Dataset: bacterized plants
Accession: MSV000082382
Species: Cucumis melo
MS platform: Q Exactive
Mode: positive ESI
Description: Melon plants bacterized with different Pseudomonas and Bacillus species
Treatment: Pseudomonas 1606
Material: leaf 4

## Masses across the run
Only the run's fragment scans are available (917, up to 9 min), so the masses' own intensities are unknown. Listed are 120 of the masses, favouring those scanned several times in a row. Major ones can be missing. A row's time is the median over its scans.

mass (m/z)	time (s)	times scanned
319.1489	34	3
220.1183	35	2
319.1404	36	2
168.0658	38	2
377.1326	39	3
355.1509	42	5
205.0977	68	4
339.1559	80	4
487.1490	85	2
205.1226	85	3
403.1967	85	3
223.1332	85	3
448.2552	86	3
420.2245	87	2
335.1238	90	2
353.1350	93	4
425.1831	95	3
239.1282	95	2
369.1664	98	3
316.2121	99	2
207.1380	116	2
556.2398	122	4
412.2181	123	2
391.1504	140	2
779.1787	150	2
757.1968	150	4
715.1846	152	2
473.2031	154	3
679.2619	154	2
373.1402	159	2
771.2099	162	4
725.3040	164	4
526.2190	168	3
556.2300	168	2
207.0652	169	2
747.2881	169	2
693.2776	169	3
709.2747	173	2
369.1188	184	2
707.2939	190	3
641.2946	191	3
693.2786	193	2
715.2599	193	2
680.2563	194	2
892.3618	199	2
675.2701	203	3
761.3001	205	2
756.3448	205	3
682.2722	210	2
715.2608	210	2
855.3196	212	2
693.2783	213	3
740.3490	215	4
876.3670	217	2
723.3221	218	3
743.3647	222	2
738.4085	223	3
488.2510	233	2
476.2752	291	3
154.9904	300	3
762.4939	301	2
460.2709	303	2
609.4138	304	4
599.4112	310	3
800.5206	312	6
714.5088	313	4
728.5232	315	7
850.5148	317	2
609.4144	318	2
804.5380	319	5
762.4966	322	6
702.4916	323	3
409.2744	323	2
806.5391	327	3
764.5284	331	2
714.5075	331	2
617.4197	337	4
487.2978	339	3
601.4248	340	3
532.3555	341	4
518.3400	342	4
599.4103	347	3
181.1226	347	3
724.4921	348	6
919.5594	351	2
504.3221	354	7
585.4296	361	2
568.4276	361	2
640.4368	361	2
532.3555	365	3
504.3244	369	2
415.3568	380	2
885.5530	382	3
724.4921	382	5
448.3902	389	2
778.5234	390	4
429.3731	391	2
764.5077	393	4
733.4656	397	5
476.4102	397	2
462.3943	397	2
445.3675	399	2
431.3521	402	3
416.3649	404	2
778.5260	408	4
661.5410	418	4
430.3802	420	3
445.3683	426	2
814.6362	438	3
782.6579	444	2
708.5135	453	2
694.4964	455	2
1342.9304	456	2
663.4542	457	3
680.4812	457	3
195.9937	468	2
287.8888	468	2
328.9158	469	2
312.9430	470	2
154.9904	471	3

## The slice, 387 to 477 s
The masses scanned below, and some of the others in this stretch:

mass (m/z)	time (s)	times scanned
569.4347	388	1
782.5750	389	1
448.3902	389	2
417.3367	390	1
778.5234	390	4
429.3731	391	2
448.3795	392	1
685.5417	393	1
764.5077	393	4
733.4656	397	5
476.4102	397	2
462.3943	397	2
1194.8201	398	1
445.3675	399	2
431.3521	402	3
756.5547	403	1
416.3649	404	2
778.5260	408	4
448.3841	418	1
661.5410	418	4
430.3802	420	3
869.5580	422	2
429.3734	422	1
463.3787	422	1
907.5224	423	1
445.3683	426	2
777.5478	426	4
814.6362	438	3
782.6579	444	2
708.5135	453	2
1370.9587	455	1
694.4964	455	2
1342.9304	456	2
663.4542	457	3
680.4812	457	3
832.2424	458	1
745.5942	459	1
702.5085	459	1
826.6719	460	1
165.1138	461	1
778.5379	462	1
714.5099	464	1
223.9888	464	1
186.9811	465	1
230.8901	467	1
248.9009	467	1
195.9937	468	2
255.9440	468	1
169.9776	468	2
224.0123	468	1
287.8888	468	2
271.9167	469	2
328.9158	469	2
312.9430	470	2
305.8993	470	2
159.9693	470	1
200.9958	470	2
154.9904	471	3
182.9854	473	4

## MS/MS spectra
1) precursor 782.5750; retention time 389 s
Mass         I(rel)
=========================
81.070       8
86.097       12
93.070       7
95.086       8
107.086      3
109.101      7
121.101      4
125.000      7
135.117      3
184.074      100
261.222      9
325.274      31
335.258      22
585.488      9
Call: Level 4: C44H80NO10+.
Peak formulas, by exact mass:
- 81.070 = C6H9+
- 86.097 = C5H12N+
- 93.070 = C7H9+
- 95.086 = C7H11+
- 109.101 = C8H13+
- 121.101 = C9H13+
- 261.222 = C18H29O+
- 325.274 = C20H37O3+
- 335.258 = C21H35O3+
- 585.488 = C38H65O4+

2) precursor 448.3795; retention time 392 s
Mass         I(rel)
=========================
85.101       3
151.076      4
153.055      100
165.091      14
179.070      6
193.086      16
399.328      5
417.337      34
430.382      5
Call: Ion formula C28H50NO3+; adduct and structure open. Another ion of the same compound would help confirm this. Estimated probability 0.93.
Peak formulas, by exact mass:
- 151.076 = C9H11O2+
- 153.055 = C8H9O3+
- 165.091 = C10H13O2+
- 179.070 = C10H11O3+
- 193.086 = C11H13O3+
- 417.337 = C27H45O3+

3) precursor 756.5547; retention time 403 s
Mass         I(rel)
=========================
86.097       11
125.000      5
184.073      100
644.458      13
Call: C42H79NO8P+; most likely C42H78NO8P as [M+H]+. No structure assigned. Estimated probability 0.95. Likely class: Glycerophospholipids.
Peak formulas, by exact mass:
- 86.097 = C5H12N+
- 125.000 = C2H6O4P+
- 184.073 = C5H15NO4P+
- 644.458 = C39H65O5P+•

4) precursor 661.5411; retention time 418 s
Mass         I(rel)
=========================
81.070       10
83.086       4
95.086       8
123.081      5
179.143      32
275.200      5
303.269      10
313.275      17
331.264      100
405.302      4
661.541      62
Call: Ranked ion formulas (unconfirmed): C41H73O6+, score 0.87. If right, neutral C41H72O6, [M+H]+. If C41H73O6+: peaks explained: 331.264 C22H35O2+, 313.275 C19H37O3+, 303.269 C21H35O+, 275.200 C18H27O2+, 179.143 C12H19O+, 123.081 C8H11O+, 95.086 C7H11+, 81.070 C6H9+. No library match.

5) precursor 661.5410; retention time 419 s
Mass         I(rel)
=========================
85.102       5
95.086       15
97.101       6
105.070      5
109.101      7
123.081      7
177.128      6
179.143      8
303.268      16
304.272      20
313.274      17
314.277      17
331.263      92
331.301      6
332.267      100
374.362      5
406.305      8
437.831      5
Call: Ion formula probably C41H73O6+. Estimated probability 0.59.
Peak formulas, by exact mass:
- 85.102 = C6H13+
- 95.086 = C7H11+
- 97.101 = C7H13+
- 105.070 = C8H9+
- 109.101 = C8H13+
- 123.081 = C8H11O+
- 177.128 = C12H17O+
- 179.143 = C12H19O+
- 303.268 = C21H35O+
- 313.274 = C19H37O3+
- 331.263 = C22H35O2+
- 331.301 = C23H39O+

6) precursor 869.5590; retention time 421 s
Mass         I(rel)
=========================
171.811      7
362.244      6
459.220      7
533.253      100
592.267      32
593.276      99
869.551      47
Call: Ion formula probably C55H73N4O5+. Estimated probability 0.51.
Candidates for C55H72N4O5 [M+H]+, with the chance of each:
- 13% C=Cc1c(C)c2cc3nc(c4c5[nH]c(cc6nc(cc1[nH]2)C(C)=C6CC)c(C)c5C(=O)C4C(=O)OC)C(CCC(=O)OCC=C(C)CCC=C(C)CCCC(C)CCCC(C)C)C3C (in silico)
- 87% not listed
Peak formulas, by exact mass:
- 362.244 = C20H32N3O3+
- 533.253 = C33H33N4O3+
- 592.267 = C35H36N4O5+•
- 593.276 = C35H37N4O5+
- 869.551 = C55H73N4O5+ (precursor)

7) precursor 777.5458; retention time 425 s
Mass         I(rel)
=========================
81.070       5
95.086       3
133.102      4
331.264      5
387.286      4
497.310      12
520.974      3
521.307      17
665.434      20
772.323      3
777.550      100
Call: Fragments with one fitting formula: 133.102 C10H13+, 95.086 C7H11+, 81.070 C6H9+. Formula: undetermined. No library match.

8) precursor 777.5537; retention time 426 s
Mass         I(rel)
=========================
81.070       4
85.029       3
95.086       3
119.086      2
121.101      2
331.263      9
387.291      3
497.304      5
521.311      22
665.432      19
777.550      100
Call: Fragments with one fitting formula: 121.101 C9H13+, 119.086 C9H11+, 95.086 C7H11+, 85.029 C4H5O2+, 81.070 C6H9+. Formula: undetermined. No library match.

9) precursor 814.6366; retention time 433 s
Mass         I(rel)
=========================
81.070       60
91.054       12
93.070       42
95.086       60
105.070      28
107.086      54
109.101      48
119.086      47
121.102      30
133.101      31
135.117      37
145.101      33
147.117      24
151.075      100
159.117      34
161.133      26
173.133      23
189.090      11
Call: Fragments with one fitting formula: 173.133 C13H17+, 161.133 C12H17+, 159.117 C12H15+, 147.117 C11H15+, 145.101 C11H13+, 135.117 C10H15+, 133.101 C10H13+, 121.102 C9H13+, 119.086 C9H11+, 109.101 C8H13+, 107.086 C8H11+, 105.070 C8H9+, 95.086 C7H11+, 93.070 C7H9+, 91.054 C7H7+, 81.070 C6H9+. Formula: undetermined. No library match.

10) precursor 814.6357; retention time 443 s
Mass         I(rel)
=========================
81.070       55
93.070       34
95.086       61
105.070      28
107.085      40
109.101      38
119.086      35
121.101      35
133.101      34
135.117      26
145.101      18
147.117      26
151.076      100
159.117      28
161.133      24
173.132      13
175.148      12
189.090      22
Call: Fragments with one fitting formula: 173.132 C13H17+, 161.133 C12H17+, 159.117 C12H15+, 147.117 C11H15+, 145.101 C11H13+, 135.117 C10H15+, 133.101 C10H13+, 121.101 C9H13+, 119.086 C9H11+, 109.101 C8H13+, 107.085 C8H11+, 105.070 C8H9+, 95.086 C7H11+, 93.070 C7H9+, 81.070 C6H9+. Formula: undetermined. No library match.

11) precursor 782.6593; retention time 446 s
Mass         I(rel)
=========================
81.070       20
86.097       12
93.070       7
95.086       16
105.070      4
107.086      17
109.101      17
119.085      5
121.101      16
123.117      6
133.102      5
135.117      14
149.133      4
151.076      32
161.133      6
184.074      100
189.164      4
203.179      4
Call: Fragments with one fitting formula: 161.133 C12H17+, 151.076 C9H11O2+, 135.117 C10H15+, 123.117 C9H15+, 121.101 C9H13+, 109.101 C8H13+, 107.086 C8H11+, 95.086 C7H11+, 93.070 C7H9+, 86.097 C5H12N+, 81.070 C6H9+. Formula: undetermined. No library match.

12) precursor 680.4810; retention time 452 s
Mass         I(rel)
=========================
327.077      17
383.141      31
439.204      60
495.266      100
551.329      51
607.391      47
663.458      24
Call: [M+NH4]+ of C42H63O4P, probably Tris(2,4-di-tert-butylphenyl)phosphate, CC(C)(C)c1ccc(OP(=O)(Oc2ccc(C(C)(C)C)cc2C(C)(C)C)Oc2ccc(C(C)(C)C)cc2C(C)(C)C)c(C(C)(C)C)c1. Estimated probability 0.84. Likely class: Organic phosphoric acids and derivatives.
Candidates for C42H63O4P [M+NH4]+, with the chance of each:
- 84% Tris(2,4-di-tert-butylphenyl)phosphate, CC(C)(C)c1ccc(OP(=O)(Oc2ccc(C(C)(C)C)cc2C(C)(C)C)Oc2ccc(C(C)(C)C)cc2C(C)(C)C)c(C(C)(C)C)c1
- 16% not listed
Peak formulas, by exact mass:
- 327.077 = C18H16O4P+
- 383.141 = C22H24O4P+
- 439.204 = C26H32O4P+
- 495.266 = C30H40O4P+
- 551.329 = C34H48O4P+
- 607.391 = C38H56O4P+

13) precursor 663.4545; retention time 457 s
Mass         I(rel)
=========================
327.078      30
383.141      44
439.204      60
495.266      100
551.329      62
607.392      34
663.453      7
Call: Comes out with scan 12, and together they fit one molecule, C42H63O4P, as [M+NH4]+ there and [M+H]+ here. Neutral formula C42H63O4P ([M+H]+); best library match Tris(2,4-di-tert-butylphenyl)phosphate, SMILES CC(C)(C)c1ccc(OP(=O)(Oc2ccc(C(C)(C)C)cc2C(C)(C)C)Oc2ccc(C(C)(C)C)cc2C(C)(C)C)c(C(C)(C)C)c1. Isomers are not excluded. Belongs to Organic acids and derivatives / Organic phosphoric acids and derivatives.
Peak formulas, by exact mass:
- 383.141 = C22H24O4P+
- 439.204 = C26H32O4P+
- 495.266 = C30H40O4P+
- 551.329 = C34H48O4P+
- 607.392 = C38H56O4P+
- 663.453 = C42H64O4P+ (precursor)

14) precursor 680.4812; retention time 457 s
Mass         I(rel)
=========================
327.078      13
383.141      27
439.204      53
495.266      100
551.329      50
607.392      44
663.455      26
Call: [M+NH4]+ of C42H63O4P, probably Tris(2,4-di-tert-butylphenyl)phosphate, CC(C)(C)c1ccc(OP(=O)(Oc2ccc(C(C)(C)C)cc2C(C)(C)C)Oc2ccc(C(C)(C)C)cc2C(C)(C)C)c(C(C)(C)C)c1. Estimated probability 0.84. Likely class: Organic phosphoric acids and derivatives.
Candidates for C42H63O4P [M+NH4]+, with the chance of each:
- 84% Tris(2,4-di-tert-butylphenyl)phosphate, CC(C)(C)c1ccc(OP(=O)(Oc2ccc(C(C)(C)C)cc2C(C)(C)C)Oc2ccc(C(C)(C)C)cc2C(C)(C)C)c(C(C)(C)C)c1
- 16% not listed
Peak formulas, by exact mass:
- 327.078 = C18H16O4P+
- 383.141 = C22H24O4P+
- 439.204 = C26H32O4P+
- 495.266 = C30H40O4P+
- 551.329 = C34H48O4P+
- 607.392 = C38H56O4P+
- 663.455 = C42H64O4P+

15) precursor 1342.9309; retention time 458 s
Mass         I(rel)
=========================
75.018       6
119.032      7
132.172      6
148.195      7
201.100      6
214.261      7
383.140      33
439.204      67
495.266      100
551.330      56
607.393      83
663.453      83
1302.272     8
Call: Elutes with scan 12, and the two masses fit one molecule, C42H63O4P, as [M+NH4]+ there and [2M+NH4]+ here. The ion is then C84H130NO8P2+.

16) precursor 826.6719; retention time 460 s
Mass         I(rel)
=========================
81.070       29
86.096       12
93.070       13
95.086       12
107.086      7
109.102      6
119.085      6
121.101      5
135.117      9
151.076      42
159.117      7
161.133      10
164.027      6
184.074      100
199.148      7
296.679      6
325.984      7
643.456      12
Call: [M+H]+ of PC O-40:3, C48H92NO7P (rule-based lipid annotation).
Peak formulas, by exact mass:
- 81.070 = C6H9+
- 86.096 = C5H12N+
- 93.070 = C7H9+
- 95.086 = C7H11+
- 107.086 = C8H11+
- 109.102 = C8H13+
- 119.085 = C9H11+
- 121.101 = C9H13+
- 135.117 = C10H15+
- 151.076 = C9H11O2+
- 159.117 = C12H15+
- 161.133 = C12H17+
- 184.074 = C5H15NO4P+
- 199.148 = C15H19+
- 643.456 = C35H66NO7P+•

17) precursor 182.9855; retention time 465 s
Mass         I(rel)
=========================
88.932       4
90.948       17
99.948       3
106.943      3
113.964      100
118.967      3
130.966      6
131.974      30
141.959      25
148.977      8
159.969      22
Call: Likely inorganic or metal-containing ion. Estimated probability 0.80.

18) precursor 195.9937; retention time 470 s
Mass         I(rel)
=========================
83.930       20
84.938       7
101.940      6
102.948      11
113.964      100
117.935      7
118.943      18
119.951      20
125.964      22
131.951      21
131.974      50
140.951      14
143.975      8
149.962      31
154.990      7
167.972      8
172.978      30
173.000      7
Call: Likely inorganic or metal-containing ion. Estimated probability 0.80.

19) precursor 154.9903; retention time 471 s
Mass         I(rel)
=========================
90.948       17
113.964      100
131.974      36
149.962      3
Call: Likely inorganic or metal-containing ion. Estimated probability 0.80.

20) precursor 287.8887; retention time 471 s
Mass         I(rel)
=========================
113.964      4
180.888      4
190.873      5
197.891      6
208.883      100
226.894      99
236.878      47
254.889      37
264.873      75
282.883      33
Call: Likely inorganic or metal-containing ion. Estimated probability 0.80.

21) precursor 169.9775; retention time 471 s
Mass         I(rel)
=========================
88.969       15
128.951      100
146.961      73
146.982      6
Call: Likely inorganic or metal-containing ion. Estimated probability 0.80.

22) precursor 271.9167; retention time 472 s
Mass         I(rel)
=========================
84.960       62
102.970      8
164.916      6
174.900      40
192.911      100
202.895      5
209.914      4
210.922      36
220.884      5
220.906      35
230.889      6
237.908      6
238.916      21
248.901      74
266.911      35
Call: Likely inorganic or metal-containing ion. Estimated probability 0.80.

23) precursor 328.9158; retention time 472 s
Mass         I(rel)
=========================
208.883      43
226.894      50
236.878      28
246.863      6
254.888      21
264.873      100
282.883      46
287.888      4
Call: Likely inorganic or metal-containing ion. Estimated probability 0.80.

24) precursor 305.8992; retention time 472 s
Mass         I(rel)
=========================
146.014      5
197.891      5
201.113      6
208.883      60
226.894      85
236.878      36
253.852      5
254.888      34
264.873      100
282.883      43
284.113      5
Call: Likely inorganic or metal-containing ion. Estimated probability 0.80.

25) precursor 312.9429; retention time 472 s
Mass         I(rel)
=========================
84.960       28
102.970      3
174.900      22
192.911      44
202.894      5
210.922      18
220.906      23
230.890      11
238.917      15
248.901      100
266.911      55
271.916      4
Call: Likely inorganic or metal-containing ion. Estimated probability 0.80.

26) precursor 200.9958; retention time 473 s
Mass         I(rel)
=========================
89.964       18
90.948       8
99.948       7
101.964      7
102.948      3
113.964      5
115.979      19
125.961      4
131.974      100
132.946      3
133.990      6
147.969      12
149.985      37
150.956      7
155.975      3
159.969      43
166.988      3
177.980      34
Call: Likely inorganic or metal-containing ion. Estimated probability 0.80.

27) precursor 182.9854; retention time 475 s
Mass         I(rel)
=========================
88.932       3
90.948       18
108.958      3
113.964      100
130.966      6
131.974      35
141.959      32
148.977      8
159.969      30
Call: Likely inorganic or metal-containing ion. Estimated probability 0.80.

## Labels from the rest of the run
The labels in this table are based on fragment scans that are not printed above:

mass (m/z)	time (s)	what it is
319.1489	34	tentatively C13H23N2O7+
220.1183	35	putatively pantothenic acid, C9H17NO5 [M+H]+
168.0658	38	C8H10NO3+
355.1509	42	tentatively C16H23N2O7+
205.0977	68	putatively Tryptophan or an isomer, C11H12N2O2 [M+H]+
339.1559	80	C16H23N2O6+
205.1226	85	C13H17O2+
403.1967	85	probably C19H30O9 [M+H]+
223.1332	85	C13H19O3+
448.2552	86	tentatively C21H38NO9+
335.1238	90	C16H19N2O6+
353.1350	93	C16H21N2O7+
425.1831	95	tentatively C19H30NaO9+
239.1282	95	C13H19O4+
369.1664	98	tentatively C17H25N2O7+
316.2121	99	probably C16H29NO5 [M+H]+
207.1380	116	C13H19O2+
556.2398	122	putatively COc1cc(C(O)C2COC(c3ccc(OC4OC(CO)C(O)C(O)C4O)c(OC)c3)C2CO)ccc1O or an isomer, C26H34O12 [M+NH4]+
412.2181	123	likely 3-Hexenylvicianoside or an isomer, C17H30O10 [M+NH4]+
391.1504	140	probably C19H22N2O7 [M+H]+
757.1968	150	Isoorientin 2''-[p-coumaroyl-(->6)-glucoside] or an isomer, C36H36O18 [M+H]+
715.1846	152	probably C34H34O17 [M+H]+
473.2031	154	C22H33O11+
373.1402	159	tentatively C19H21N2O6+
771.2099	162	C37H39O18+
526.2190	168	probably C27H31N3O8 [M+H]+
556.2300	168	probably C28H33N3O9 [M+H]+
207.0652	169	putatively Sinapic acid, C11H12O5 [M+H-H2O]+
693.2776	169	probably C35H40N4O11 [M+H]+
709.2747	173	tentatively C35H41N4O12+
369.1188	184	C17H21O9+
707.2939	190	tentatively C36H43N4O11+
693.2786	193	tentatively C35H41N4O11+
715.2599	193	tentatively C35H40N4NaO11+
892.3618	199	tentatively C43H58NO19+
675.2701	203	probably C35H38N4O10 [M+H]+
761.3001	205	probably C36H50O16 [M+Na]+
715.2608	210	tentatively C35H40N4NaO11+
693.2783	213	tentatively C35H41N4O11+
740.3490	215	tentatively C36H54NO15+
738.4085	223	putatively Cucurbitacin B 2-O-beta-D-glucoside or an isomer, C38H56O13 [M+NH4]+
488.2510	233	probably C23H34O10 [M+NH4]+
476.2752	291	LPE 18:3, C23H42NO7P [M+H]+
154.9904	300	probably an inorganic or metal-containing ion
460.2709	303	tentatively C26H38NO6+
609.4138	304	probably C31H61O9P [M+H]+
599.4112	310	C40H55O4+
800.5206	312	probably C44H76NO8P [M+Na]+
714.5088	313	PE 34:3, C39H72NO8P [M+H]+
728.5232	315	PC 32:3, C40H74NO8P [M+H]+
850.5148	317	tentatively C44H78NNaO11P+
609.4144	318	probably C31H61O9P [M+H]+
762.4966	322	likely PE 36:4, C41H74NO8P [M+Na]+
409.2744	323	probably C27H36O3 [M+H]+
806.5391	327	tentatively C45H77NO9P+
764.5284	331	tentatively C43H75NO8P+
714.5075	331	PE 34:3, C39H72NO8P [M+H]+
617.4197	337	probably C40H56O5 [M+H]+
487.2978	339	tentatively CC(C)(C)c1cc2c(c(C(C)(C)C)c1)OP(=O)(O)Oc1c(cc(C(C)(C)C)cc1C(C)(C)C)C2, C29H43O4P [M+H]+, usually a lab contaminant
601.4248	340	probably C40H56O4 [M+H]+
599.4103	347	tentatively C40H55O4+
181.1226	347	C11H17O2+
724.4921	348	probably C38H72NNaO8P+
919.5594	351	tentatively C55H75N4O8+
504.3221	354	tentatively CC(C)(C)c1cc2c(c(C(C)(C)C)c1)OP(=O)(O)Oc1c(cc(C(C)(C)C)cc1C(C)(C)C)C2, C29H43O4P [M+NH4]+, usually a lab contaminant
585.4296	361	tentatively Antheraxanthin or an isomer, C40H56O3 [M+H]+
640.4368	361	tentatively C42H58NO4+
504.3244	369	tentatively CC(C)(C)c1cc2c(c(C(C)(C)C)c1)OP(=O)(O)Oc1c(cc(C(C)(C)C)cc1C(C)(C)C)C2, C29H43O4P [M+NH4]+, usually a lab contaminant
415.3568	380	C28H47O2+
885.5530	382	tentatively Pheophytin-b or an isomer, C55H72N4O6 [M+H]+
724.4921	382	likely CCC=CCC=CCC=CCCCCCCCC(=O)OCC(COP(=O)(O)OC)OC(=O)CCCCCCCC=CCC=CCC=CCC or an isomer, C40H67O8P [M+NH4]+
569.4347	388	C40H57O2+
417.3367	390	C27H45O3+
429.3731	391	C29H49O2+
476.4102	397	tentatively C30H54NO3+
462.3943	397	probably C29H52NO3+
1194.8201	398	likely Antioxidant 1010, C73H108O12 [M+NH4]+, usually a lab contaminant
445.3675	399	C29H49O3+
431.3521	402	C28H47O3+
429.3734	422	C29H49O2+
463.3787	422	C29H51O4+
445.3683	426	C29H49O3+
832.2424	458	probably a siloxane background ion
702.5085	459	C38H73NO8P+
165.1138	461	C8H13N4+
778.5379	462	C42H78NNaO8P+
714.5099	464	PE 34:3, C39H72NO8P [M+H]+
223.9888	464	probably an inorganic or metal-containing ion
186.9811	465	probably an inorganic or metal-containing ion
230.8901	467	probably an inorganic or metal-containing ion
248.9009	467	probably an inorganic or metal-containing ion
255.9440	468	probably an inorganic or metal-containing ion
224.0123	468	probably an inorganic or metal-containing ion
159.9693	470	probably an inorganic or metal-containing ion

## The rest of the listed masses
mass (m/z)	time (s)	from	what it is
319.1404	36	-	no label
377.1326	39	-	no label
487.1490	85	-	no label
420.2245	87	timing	probably [M+NH4]+ of the molecule that gives 403.1967 (C19H30O9)
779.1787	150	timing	probably [M+Na]+ of the molecule that gives 757.1968 (C36H36O18)
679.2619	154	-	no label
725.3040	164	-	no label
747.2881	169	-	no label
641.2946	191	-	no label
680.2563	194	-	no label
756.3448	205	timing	probably [M+NH4]+ of the molecule that gives 761.3001 (C36H50O16)
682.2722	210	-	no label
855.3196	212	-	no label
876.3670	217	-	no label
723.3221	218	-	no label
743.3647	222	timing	probably [M+Na]+ of the molecule that gives 738.4085 (putatively Cucurbitacin B 2-O-beta-D-glucoside or an isomer)
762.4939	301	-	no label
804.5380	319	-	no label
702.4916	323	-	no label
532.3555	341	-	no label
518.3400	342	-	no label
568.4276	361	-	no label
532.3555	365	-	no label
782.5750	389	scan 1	C44H80NO10+
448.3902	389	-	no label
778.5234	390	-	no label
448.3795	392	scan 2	probably C28H50NO3+
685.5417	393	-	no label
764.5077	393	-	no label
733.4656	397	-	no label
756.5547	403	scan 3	probably C42H78NO8P [M+H]+
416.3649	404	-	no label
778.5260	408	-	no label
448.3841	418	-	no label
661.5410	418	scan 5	tentatively C41H73O6+
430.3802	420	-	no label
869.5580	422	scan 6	tentatively C55H73N4O5+
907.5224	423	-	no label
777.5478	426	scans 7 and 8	no label
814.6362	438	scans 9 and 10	no label
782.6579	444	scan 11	no label
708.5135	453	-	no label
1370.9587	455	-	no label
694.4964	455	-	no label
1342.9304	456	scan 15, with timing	probably [2M+NH4]+ of the molecule that gives 663.4542 (putatively Tris(2,4-di-tert-butylphenyl)phosphate), usually a lab contaminant
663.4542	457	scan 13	putatively Tris(2,4-di-tert-butylphenyl)phosphate, C42H63O4P [M+H]+, usually a lab contaminant
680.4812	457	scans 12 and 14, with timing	probably [M+NH4]+ of the molecule that gives 663.4542 (putatively Tris(2,4-di-tert-butylphenyl)phosphate), usually a lab contaminant
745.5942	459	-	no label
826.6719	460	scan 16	PC O-40:3, C48H92NO7P [M+H]+
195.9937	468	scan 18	probably an inorganic or metal-containing ion
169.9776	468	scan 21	probably an inorganic or metal-containing ion
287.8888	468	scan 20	probably an inorganic or metal-containing ion
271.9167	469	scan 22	probably an inorganic or metal-containing ion
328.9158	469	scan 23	probably an inorganic or metal-containing ion
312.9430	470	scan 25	probably an inorganic or metal-containing ion
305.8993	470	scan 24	probably an inorganic or metal-containing ion
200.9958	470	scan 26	probably an inorganic or metal-containing ion
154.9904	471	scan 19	probably an inorganic or metal-containing ion
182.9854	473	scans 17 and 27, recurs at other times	probably an inorganic or metal-containing ion (perhaps background, or a peak's tail)

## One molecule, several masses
- At 85 s, 2 masses probably come from one molecule, C19H30O9: 403.1967 [M+H]+ and 420.2245 [M+NH4]+.
- At 150 s, 2 masses probably come from one molecule, Isoorientin 2''-[p-coumaroyl-(->6)-glucoside] or an isomer (C36H36O18): 757.1968 [M+H]+ and 779.1787 [M+Na]+.
- At 205 s, 2 masses probably come from one molecule, C36H50O16: 761.3001 [M+Na]+ and 756.3448 [M+NH4]+.
- At 223 s, 2 masses probably come from one molecule, putatively Cucurbitacin B 2-O-beta-D-glucoside or an isomer (C38H56O13): 738.4085 [M+NH4]+ and 743.3647 [M+Na]+.
- At 457 s, 3 masses probably come from one molecule, putatively Tris(2,4-di-tert-butylphenyl)phosphate (C42H63O4P), usually a lab contaminant: 663.4542 [M+H]+, 680.4812 [M+NH4]+ and 1342.9304 [2M+NH4]+.